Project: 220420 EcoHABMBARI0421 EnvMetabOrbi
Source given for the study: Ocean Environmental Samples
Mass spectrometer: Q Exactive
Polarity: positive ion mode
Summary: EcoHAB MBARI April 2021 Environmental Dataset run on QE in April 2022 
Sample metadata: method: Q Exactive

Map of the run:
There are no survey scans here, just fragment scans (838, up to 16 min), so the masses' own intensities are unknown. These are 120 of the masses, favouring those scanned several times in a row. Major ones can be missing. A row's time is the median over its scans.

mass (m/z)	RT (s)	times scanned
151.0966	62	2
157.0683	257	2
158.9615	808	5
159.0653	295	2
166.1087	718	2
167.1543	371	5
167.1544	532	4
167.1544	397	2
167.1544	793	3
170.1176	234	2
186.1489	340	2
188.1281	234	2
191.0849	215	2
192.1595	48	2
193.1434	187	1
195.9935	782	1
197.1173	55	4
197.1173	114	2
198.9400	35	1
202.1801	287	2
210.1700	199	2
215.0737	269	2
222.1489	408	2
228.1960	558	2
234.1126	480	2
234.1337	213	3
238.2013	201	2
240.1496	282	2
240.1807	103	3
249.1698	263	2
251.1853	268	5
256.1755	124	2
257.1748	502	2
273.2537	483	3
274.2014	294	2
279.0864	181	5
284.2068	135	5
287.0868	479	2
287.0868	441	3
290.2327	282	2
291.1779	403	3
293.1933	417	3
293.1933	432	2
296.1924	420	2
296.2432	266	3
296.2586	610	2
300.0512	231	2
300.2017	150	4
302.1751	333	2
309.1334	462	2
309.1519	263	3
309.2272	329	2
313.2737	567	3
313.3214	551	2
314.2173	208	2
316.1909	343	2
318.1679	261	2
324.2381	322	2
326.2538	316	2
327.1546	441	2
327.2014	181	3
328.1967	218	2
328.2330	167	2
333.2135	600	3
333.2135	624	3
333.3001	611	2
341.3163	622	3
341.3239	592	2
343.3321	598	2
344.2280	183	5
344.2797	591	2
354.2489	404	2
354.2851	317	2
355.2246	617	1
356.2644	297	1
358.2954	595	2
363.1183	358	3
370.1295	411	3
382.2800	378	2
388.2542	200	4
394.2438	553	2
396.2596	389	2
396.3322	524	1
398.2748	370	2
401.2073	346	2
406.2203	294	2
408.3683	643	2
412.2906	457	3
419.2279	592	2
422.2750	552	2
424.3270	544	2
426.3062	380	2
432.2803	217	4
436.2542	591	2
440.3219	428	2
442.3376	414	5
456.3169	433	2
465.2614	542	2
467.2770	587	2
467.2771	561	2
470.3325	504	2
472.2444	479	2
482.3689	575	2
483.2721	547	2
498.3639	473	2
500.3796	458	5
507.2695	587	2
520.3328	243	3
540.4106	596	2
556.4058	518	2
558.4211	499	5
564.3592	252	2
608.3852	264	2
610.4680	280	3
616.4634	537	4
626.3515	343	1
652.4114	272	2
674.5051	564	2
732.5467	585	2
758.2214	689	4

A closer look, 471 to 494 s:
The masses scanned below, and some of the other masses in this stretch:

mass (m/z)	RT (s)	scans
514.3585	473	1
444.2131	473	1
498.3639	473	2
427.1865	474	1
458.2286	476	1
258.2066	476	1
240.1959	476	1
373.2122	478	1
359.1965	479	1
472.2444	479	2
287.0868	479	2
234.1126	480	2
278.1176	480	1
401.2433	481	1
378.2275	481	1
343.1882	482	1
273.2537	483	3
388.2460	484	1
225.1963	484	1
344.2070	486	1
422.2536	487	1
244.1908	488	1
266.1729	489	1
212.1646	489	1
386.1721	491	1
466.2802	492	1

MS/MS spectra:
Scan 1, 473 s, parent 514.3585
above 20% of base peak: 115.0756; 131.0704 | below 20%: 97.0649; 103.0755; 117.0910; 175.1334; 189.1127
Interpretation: Ion C24H52NO10+, likely [M+NH4]+ of C24H48O10; structure open. Estimated probability 0.97. Likely class: Organooxygen compounds.
Ranked candidates for C24H48O10 [M+NH4]+:
CC(O)COC(C)COC(C)COC(C)COC(C)COC(C)COC(C)COC(C)C(=O)O (in silico): 13%
CC(O)COC(C)COC(C)COC(C)COC(C)COC(C)COC(C)COCCC(=O)O: 10%
CC(O)COC(C)COC(C)COC(C)C(=O)OC(C)COC(C)COC(C)COC(C)CO: 4%
none of these: 73%
Peak formulas, by exact mass:
m/z 189.1127 C9H17O4+
m/z 175.1334 C9H19O3+
m/z 131.0704 C6H11O3+
m/z 117.0910 C6H13O2+
m/z 115.0756 C6H11O2+
m/z 103.0755 C5H11O2+
m/z 97.0649 C6H9O+

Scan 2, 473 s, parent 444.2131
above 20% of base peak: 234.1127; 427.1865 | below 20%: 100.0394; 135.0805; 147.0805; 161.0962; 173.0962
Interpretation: The ion is C23H30N3O6+. Estimated probability 1.00. Likely class: Benzene and substituted derivatives.
Peak formulas, by exact mass:
m/z 427.1865 C23H27N2O6+ loss of NH3
m/z 234.1127 C13H16NO3+
m/z 173.0962 C12H13O+
m/z 161.0962 C11H13O+
m/z 135.0805 C9H11O+

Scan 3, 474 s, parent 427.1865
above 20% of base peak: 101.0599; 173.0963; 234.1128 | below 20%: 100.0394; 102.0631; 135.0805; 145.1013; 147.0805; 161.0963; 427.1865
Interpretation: Tentatively CC(C)(c1ccc(OCC2CNC(=O)O2)cc1)c1ccc(OCC2CNC(=O)O2)cc1 (C23H26N2O6, [M+H]+). Estimated probability 0.52.
Ranked candidates for C23H26N2O6 [M+H]+:
CC(C)(c1ccc(OCC2CNC(=O)O2)cc1)c1ccc(OCC2CNC(=O)O2)cc1: 52%
CC(C)(c1ccc(OCC2COC(=N)O2)cc1)c1ccc(OCC2COC(=N)O2)cc1 (in silico): 3%
none of these: 45%
Peak formulas, by exact mass:
m/z 427.1865 C23H27N2O6+ (precursor)
m/z 234.1128 C13H16NO3+ loss of C10H11NO3
m/z 173.0963 C12H13O+
m/z 161.0963 C11H13O+
m/z 147.0805 C10H11O+
m/z 135.0805 C9H11O+
m/z 101.0599 C5H9O2+
m/z 100.0394 C4H6NO2+

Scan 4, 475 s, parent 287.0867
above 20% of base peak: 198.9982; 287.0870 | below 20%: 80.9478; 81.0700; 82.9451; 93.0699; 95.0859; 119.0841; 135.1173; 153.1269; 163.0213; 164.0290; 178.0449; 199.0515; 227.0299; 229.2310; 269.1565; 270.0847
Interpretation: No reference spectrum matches. No confident formula. Small ions: 95.0859 C7H11+, 93.0699 C7H9+, 81.0700 C6H9+.

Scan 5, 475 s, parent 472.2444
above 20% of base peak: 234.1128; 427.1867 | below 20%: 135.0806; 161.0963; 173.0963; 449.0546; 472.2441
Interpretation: Ion C25H34N3O6+, likely [M+H]+ of C25H33N3O6; structure open. Estimated probability 0.82.
Peak formulas, by exact mass:
m/z 472.2441 C25H34N3O6+ (precursor)
m/z 427.1867 C23H27N2O6+ loss of C2H7N
m/z 234.1128 C13H16NO3+
m/z 173.0963 C12H13O+

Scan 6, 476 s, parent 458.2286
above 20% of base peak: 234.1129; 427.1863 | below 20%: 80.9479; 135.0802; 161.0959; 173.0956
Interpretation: Best ion formula, uncertain: C24H32N3O6+. Estimated probability 0.85.
Peak formulas, by exact mass:
m/z 427.1863 C23H27N2O6+ loss of CH5N
m/z 234.1129 C13H16NO3+
m/z 173.0956 C12H13O+
m/z 161.0959 C11H13O+

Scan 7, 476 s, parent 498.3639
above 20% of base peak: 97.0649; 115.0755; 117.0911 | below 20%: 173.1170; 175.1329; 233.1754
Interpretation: Ion C24H52NO9+, likely [M+NH4]+ of C24H48O9; structure open. Estimated probability 0.92.
Peak formulas, by exact mass:
m/z 233.1754 C12H25O4+
m/z 175.1329 C9H19O3+
m/z 117.0911 C6H13O2+
m/z 115.0755 C6H11O2+
m/z 97.0649 C6H9O+

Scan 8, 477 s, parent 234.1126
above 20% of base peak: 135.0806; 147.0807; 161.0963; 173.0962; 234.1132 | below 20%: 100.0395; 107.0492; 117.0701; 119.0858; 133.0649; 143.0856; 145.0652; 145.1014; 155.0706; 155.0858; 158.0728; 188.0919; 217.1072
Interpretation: The ion is C13H16NO3+. Estimated probability 1.00. Likely class: Phenol ethers.
Peak formulas, by exact mass:
m/z 234.1132 C13H16NO3+ (precursor)
m/z 173.0962 C12H13O+ loss of CH3NO2
m/z 161.0963 C11H13O+ loss of C2H3NO2
m/z 155.0858 C12H11+ loss of CH5NO3
m/z 155.0706 C8H11O3+ loss of C5H5N
m/z 147.0807 C10H11O+ loss of C3H5NO2
m/z 145.1014 C11H13+ loss of C2H3NO3
m/z 145.0652 C10H9O+ loss of C3H7NO2
m/z 143.0856 C11H11+ loss of C2H5NO3
m/z 135.0806 C9H11O+ loss of C4H5NO2
m/z 133.0649 C9H9O+ loss of C4H7NO2
m/z 119.0858 C9H11+ loss of C4H5NO3
m/z 117.0701 C9H9+ loss of C4H7NO3
m/z 107.0492 C7H7O+ loss of C6H9NO2
m/z 100.0395 C4H6NO2+ loss of C9H10O

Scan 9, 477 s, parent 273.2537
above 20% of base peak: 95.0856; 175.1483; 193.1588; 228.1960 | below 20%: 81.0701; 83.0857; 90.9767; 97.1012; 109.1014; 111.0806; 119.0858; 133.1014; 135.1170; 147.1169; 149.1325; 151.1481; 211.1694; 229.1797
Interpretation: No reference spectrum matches. Tentative formulas, best first: C15H33N2O2+, score 0.18. Mass differences fit C2H7N to 228.1960. Small ions: 151.1481 C11H19+, 109.1014 C8H13+, 97.1012 C7H13+, 95.0856 C7H11+, 83.0857 C6H11+, 81.0701 C6H9+.

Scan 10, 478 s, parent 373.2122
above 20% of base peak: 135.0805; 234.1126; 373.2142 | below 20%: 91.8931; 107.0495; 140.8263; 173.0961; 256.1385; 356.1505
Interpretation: Best ion formula, uncertain: C21H29N2O4+. Estimated probability 0.52.
Peak formulas, by exact mass:
m/z 373.2142 C21H29N2O4+ (precursor)
m/z 234.1126 C13H16NO3+ loss of C8H13NO
m/z 173.0961 C12H13O+
m/z 135.0805 C9H11O+
m/z 107.0495 C7H7O+

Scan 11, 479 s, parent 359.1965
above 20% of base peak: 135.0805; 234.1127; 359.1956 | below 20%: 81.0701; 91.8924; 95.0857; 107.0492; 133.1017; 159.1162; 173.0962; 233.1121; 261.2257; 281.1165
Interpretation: The ion is C20H27N2O4+. Estimated probability 0.99.
Peak formulas, by exact mass:
m/z 359.1956 C20H27N2O4+ (precursor)
m/z 281.1165 C18H17O3+
m/z 234.1127 C13H16NO3+ loss of C7H11NO
m/z 173.0962 C12H13O+ loss of C8H14N2O3
m/z 135.0805 C9H11O+
m/z 107.0492 C7H7O+

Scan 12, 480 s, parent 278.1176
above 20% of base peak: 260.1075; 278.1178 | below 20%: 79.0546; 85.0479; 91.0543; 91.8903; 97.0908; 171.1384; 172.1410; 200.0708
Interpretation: Ion C18H16NO2+, likely [M+H]+ of C18H15NO2; structure open. Estimated probability 0.84.
Peak formulas, by exact mass:
m/z 278.1178 C18H16NO2+ (precursor)
m/z 260.1075 C18H14NO+ loss of H2O
m/z 200.0708 C12H10NO2+ loss of C6H6
m/z 91.0543 C7H7+ loss of C11H9NO2
m/z 79.0546 C6H7+ loss of C12H9NO2

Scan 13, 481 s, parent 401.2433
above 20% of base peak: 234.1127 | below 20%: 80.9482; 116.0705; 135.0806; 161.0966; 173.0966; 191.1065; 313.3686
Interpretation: Best ion formula, uncertain: C23H33N2O4+. Estimated probability 0.68.
Peak formulas, by exact mass:
m/z 234.1127 C13H16NO3+ loss of C10H17NO
m/z 191.1065 C12H15O2+
m/z 173.0966 C12H13O+
m/z 135.0806 C9H11O+

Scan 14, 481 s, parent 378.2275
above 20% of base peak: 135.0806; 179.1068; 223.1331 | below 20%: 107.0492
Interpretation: Likely CC(C)(c1ccc(OCCO)cc1)c1ccc(OCCOCCO)cc1 (C21H28O5, [M+NH4]+). Estimated probability 0.81. Likely class: Benzene and substituted derivatives.
Ranked candidates for C21H28O5 [M+NH4]+:
CC(C)(c1ccc(OCCO)cc1)c1ccc(OCCOCCO)cc1: 81%
none of these: 19%
Peak formulas, by exact mass:
m/z 223.1331 C13H19O3+ (*C(C)(C)c1ccc(OCCOCCO)cc1)
m/z 179.1068 C11H15O2+ (*C(C)(C)c1ccc(OCCO)cc1)
m/z 135.0806 C9H11O+

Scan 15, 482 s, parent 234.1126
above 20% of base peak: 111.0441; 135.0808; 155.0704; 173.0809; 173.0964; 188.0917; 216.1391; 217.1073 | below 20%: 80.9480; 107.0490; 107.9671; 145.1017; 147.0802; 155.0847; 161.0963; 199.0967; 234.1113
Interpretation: The ion is C13H16NO3+. This scan alone may not settle the call.

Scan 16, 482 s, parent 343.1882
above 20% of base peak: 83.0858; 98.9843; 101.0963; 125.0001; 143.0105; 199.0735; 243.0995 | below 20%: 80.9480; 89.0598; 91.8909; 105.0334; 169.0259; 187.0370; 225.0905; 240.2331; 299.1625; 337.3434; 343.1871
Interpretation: Tentatively bis(2-butoxyethyl) 2-hydroxyethyl phosphate, CCCCOCCOP(=O)(OCCO)OCCOCCCC (C14H31O7P, [M+H]+). Estimated probability 0.63. Likely class: Organic phosphoric acids and derivatives.
Ranked candidates for C14H31O7P [M+H]+:
bis(2-butoxyethyl) 2-hydroxyethyl phosphate, CCCCOCCOP(=O)(OCCO)OCCOCCCC: 63%
CCCCOCCOCCOP(=O)(O)OCCOCCCC (in silico): 5%
none of these: 32%
Peak formulas, by exact mass:
m/z 343.1871 C14H32O7P+ (precursor)
m/z 299.1625 C12H28O6P+ loss of C2H4O
m/z 243.0995 C8H20O6P+ loss of C6H12O
m/z 199.0735 C6H16O5P+ loss of C8H16O2
m/z 187.0370 C4H12O6P+ loss of C10H20O
m/z 169.0259 C4H10O5P+ loss of C10H22O2
m/z 143.0105 C2H8O5P+
m/z 125.0001 C2H6O4P+
m/z 101.0963 C6H13O+
m/z 98.9843 H4O4P+
m/z 89.0598 C4H9O2+
m/z 83.0858 C6H11+

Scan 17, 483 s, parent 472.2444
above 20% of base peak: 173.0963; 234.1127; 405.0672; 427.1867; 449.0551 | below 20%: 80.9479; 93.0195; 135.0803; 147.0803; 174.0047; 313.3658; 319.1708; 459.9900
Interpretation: Ion C25H34N3O6+, likely [M+H]+ of C25H33N3O6; structure open. This scan alone may not settle the call. Estimated probability 0.75.
Peak formulas, by exact mass:
m/z 427.1867 C23H27N2O6+ loss of C2H7N
m/z 234.1127 C13H16NO3+
m/z 173.0963 C12H13O+
m/z 147.0803 C10H11O+
m/z 135.0803 C9H11O+

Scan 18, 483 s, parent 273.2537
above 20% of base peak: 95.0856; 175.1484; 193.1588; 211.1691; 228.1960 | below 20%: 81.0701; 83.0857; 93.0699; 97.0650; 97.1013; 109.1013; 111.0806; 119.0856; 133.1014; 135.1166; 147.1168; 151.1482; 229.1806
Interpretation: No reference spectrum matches. Tentative formulas, best first: C15H33N2O2+, score 0.15. Mass differences fit C2H7N to 228.1960. Small ions: 151.1482 C11H19+, 109.1013 C8H13+, 97.1013 C7H13+, 95.0856 C7H11+, 83.0857 C6H11+, 81.0701 C6H9+.

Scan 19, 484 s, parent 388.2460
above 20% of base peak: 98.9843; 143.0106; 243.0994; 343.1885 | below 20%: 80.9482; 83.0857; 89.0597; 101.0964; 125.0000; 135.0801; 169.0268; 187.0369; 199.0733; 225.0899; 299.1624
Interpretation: Ion C16H39NO7P+, likely [M+NH4]+ of C16H35O7P; structure open. Estimated probability 0.84. Likely class: Organic phosphoric acids and derivatives.
Ranked candidates for C16H35O7P [M+NH4]+:
CCCCOCCOP(=O)(OCCOCC)OCCOCCCC (in silico): 10%
none of these: 90%
Peak formulas, by exact mass:
m/z 343.1885 C14H32O7P+ loss of C2H7N
m/z 299.1624 C12H28O6P+ loss of C4H11NO
m/z 243.0994 C8H20O6P+ loss of C8H19NO
m/z 199.0733 C6H16O5P+ loss of C10H23NO2
m/z 169.0268 C4H10O5P+
m/z 143.0106 C2H8O5P+
m/z 135.0801 C9H11O+
m/z 125.0000 C2H6O4P+
m/z 101.0964 C6H13O+
m/z 98.9843 H4O4P+
m/z 89.0597 C4H9O2+
m/z 83.0857 C6H11+

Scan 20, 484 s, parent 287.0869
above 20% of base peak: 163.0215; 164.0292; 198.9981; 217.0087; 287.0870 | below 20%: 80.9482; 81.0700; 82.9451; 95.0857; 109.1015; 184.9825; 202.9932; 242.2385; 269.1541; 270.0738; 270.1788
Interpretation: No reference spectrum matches. Tentative formulas, best first: C13H20O3PS+, score 0.66. If right, neutral C13H19O3PS, [M+H]+. If C13H20O3PS+: assigned product ions: 217.0087 C8H10O3PS+, 202.9932 C7H8O3PS+, 95.0857 C7H11+, 81.0700 C6H9+.

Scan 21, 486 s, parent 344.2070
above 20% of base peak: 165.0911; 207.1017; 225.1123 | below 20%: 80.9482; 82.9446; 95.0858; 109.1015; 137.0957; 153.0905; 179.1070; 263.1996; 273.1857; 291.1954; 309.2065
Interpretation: The ion is C17H30NO6+. Estimated probability 1.00. Likely class: Prenol lipids.
Peak formulas, by exact mass:
m/z 225.1123 C12H17O4+ loss of C5H13NO2
m/z 179.1070 C11H15O2+ loss of C6H15NO4
m/z 165.0911 C10H13O2+ loss of C7H17NO4
m/z 153.0905 C9H13O2+ loss of C8H17NO4
m/z 137.0957 C9H13O+

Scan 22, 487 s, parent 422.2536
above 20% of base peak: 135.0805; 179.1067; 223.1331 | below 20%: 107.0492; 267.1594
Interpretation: The ion is C23H36NO6+. Estimated probability 1.00. Likely class: Benzene and substituted derivatives.
Peak formulas, by exact mass:
m/z 223.1331 C13H19O3+ loss of C10H17NO3
m/z 179.1067 C11H15O2+
m/z 135.0805 C9H11O+
m/z 107.0492 C7H7O+

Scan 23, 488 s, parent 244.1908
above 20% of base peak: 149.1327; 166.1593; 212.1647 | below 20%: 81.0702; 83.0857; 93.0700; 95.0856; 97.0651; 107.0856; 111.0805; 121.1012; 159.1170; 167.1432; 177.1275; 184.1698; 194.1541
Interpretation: Ion C13H26NO3+, likely [M+H]+ of C13H25NO3; structure open. Estimated probability 1.00. Likely class: Fatty Acyls.
Peak formulas, by exact mass:
m/z 212.1647 C12H22NO2+ loss of CH4O
m/z 194.1541 C12H20NO+
m/z 184.1698 C11H22NO+ loss of C2H4O2
m/z 167.1432 C11H19O+ loss of C2H7NO2
m/z 166.1593 C11H20N+ loss of C2H6O3
m/z 159.1170 C12H15+
m/z 149.1327 C11H17+
m/z 121.1012 C9H13+
m/z 107.0856 C8H11+
m/z 93.0700 C7H9+
m/z 83.0857 C6H11+ loss of C7H15NO3
m/z 81.0702 C6H9+ loss of C7H17NO3

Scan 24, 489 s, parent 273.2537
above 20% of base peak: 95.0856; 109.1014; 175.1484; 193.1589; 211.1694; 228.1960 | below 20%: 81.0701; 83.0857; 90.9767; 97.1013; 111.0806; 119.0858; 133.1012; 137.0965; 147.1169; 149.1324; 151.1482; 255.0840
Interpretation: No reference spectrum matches. Tentative formulas, best first: C15H33N2O2+, score 0.13. Mass differences fit C2H7N to 228.1960. Small ions: 151.1482 C11H19+, 109.1014 C8H13+, 97.1013 C7H13+, 95.0856 C7H11+, 83.0857 C6H11+, 81.0701 C6H9+.

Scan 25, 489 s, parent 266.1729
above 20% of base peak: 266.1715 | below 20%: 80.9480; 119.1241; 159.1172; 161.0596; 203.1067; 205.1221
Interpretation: Comes out with scan 23, and together they fit one molecule, C13H25NO3, as [M+H]+ there and [M+Na]+ here. That would make the ion C13H25NNaO3+.

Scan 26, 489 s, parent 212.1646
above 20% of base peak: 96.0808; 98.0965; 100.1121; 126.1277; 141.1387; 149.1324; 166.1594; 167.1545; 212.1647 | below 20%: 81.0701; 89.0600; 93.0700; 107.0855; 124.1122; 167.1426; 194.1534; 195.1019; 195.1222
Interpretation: The ion is C12H22NO2+. Estimated probability 0.99.
Peak formulas, by exact mass:
m/z 212.1647 C12H22NO2+ (precursor)
m/z 194.1534 C12H20NO+ loss of H2O
m/z 167.1426 C11H19O+ loss of CH3NO
m/z 166.1594 C11H20N+ loss of CH2O2
m/z 149.1324 C11H17+ loss of CH5NO2
m/z 126.1277 C8H16N+ loss of C4H6O2
m/z 124.1122 C8H14N+ loss of C4H8O2
m/z 107.0855 C8H11+ loss of C4H11NO2
m/z 100.1121 C6H14N+ loss of C6H8O2
m/z 98.0965 C6H12N+ loss of C6H10O2
m/z 96.0808 C6H10N+ loss of C6H12O2
m/z 93.0700 C7H9+ loss of C5H13NO2
m/z 81.0701 C6H9+ loss of C6H13NO2

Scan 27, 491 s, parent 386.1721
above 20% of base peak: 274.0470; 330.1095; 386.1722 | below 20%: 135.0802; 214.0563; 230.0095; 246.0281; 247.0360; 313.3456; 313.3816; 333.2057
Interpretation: Best ion formula, uncertain: C21H28N3S2+. Estimated probability 0.59.
Peak formulas, by exact mass:
m/z 386.1722 C21H28N3S2+ (precursor)
m/z 330.1095 C17H20N3S2+ loss of C4H8
m/z 274.0470 C13H12N3S2+ loss of C8H16
m/z 247.0360 C12H11N2S2+ loss of C9H17N
m/z 246.0281 C12H10N2S2+•
m/z 230.0095 C12H8NS2+ loss of C9H20N2
m/z 214.0563 C12H10N2S+•

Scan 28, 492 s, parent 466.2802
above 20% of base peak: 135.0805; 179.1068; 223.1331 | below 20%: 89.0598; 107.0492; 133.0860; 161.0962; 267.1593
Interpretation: The ion is C25H40NO7+. Estimated probability 1.00. Likely class: Benzene and substituted derivatives.
Peak formulas, by exact mass:
m/z 267.1593 C15H23O4+ loss of C10H17NO3
m/z 223.1331 C13H19O3+
m/z 179.1068 C11H15O2+
m/z 161.0962 C11H13O+
m/z 135.0805 C9H11O+

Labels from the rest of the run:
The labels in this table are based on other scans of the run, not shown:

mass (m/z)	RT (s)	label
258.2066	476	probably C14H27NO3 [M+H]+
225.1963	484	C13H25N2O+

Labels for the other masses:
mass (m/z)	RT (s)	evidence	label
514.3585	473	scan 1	probably C24H48O10 [M+NH4]+
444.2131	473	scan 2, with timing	probably [M+NH4]+ of the molecule that gives 427.1865 (C23H26N2O6), usually a lab contaminant
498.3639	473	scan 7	probably C24H48O9 [M+NH4]+
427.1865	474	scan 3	tentatively CC(C)(c1ccc(OCC2CNC(=O)O2)cc1)c1ccc(OCC2CNC(=O)O2)cc1, C23H26N2O6 [M+H]+, usually a lab contaminant
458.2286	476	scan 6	tentatively C24H32N3O6+
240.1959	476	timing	probably [M+H-H2O]+ of the molecule that gives 258.2066 (C14H27NO3)
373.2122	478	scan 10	tentatively C21H29N2O4+
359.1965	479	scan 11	C20H27N2O4+
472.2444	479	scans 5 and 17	probably C25H33N3O6 [M+H]+
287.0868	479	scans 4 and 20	unassigned
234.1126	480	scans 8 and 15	C13H16NO3+
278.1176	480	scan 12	probably C18H15NO2 [M+H]+
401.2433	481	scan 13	tentatively C23H33N2O4+
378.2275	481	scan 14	likely CC(C)(c1ccc(OCCO)cc1)c1ccc(OCCOCCO)cc1, C21H28O5 [M+NH4]+, usually a lab contaminant
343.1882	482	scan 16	tentatively bis(2-butoxyethyl) 2-hydroxyethyl phosphate, C14H31O7P [M+H]+, usually a lab contaminant
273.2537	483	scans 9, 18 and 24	unassigned
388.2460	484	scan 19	probably C16H35O7P [M+NH4]+
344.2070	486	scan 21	C17H30NO6+
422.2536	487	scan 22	C23H36NO6+
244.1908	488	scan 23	probably C13H25NO3 [M+H]+
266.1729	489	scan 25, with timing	probably [M+Na]+ of the molecule that gives 244.1908 (C13H25NO3)
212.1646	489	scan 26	C12H22NO2+
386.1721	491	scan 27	tentatively C21H28N3S2+
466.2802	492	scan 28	C25H40NO7+

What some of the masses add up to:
- At 474 s, 2 masses probably come from one molecule, tentatively CC(C)(c1ccc(OCC2CNC(=O)O2)cc1)c1ccc(OCC2CNC(=O)O2)cc1 (C23H26N2O6), usually a lab contaminant: 427.1865 [M+H]+ and 444.2131 [M+NH4]+.
- At 476 s, 2 masses probably come from one molecule, C14H27NO3: 258.2066 [M+H]+ and 240.1959 [M+H-H2O]+.
- At 488 s, 2 masses probably come from one molecule, C13H25NO3: 244.1908 [M+H]+ and 266.1729 [M+Na]+.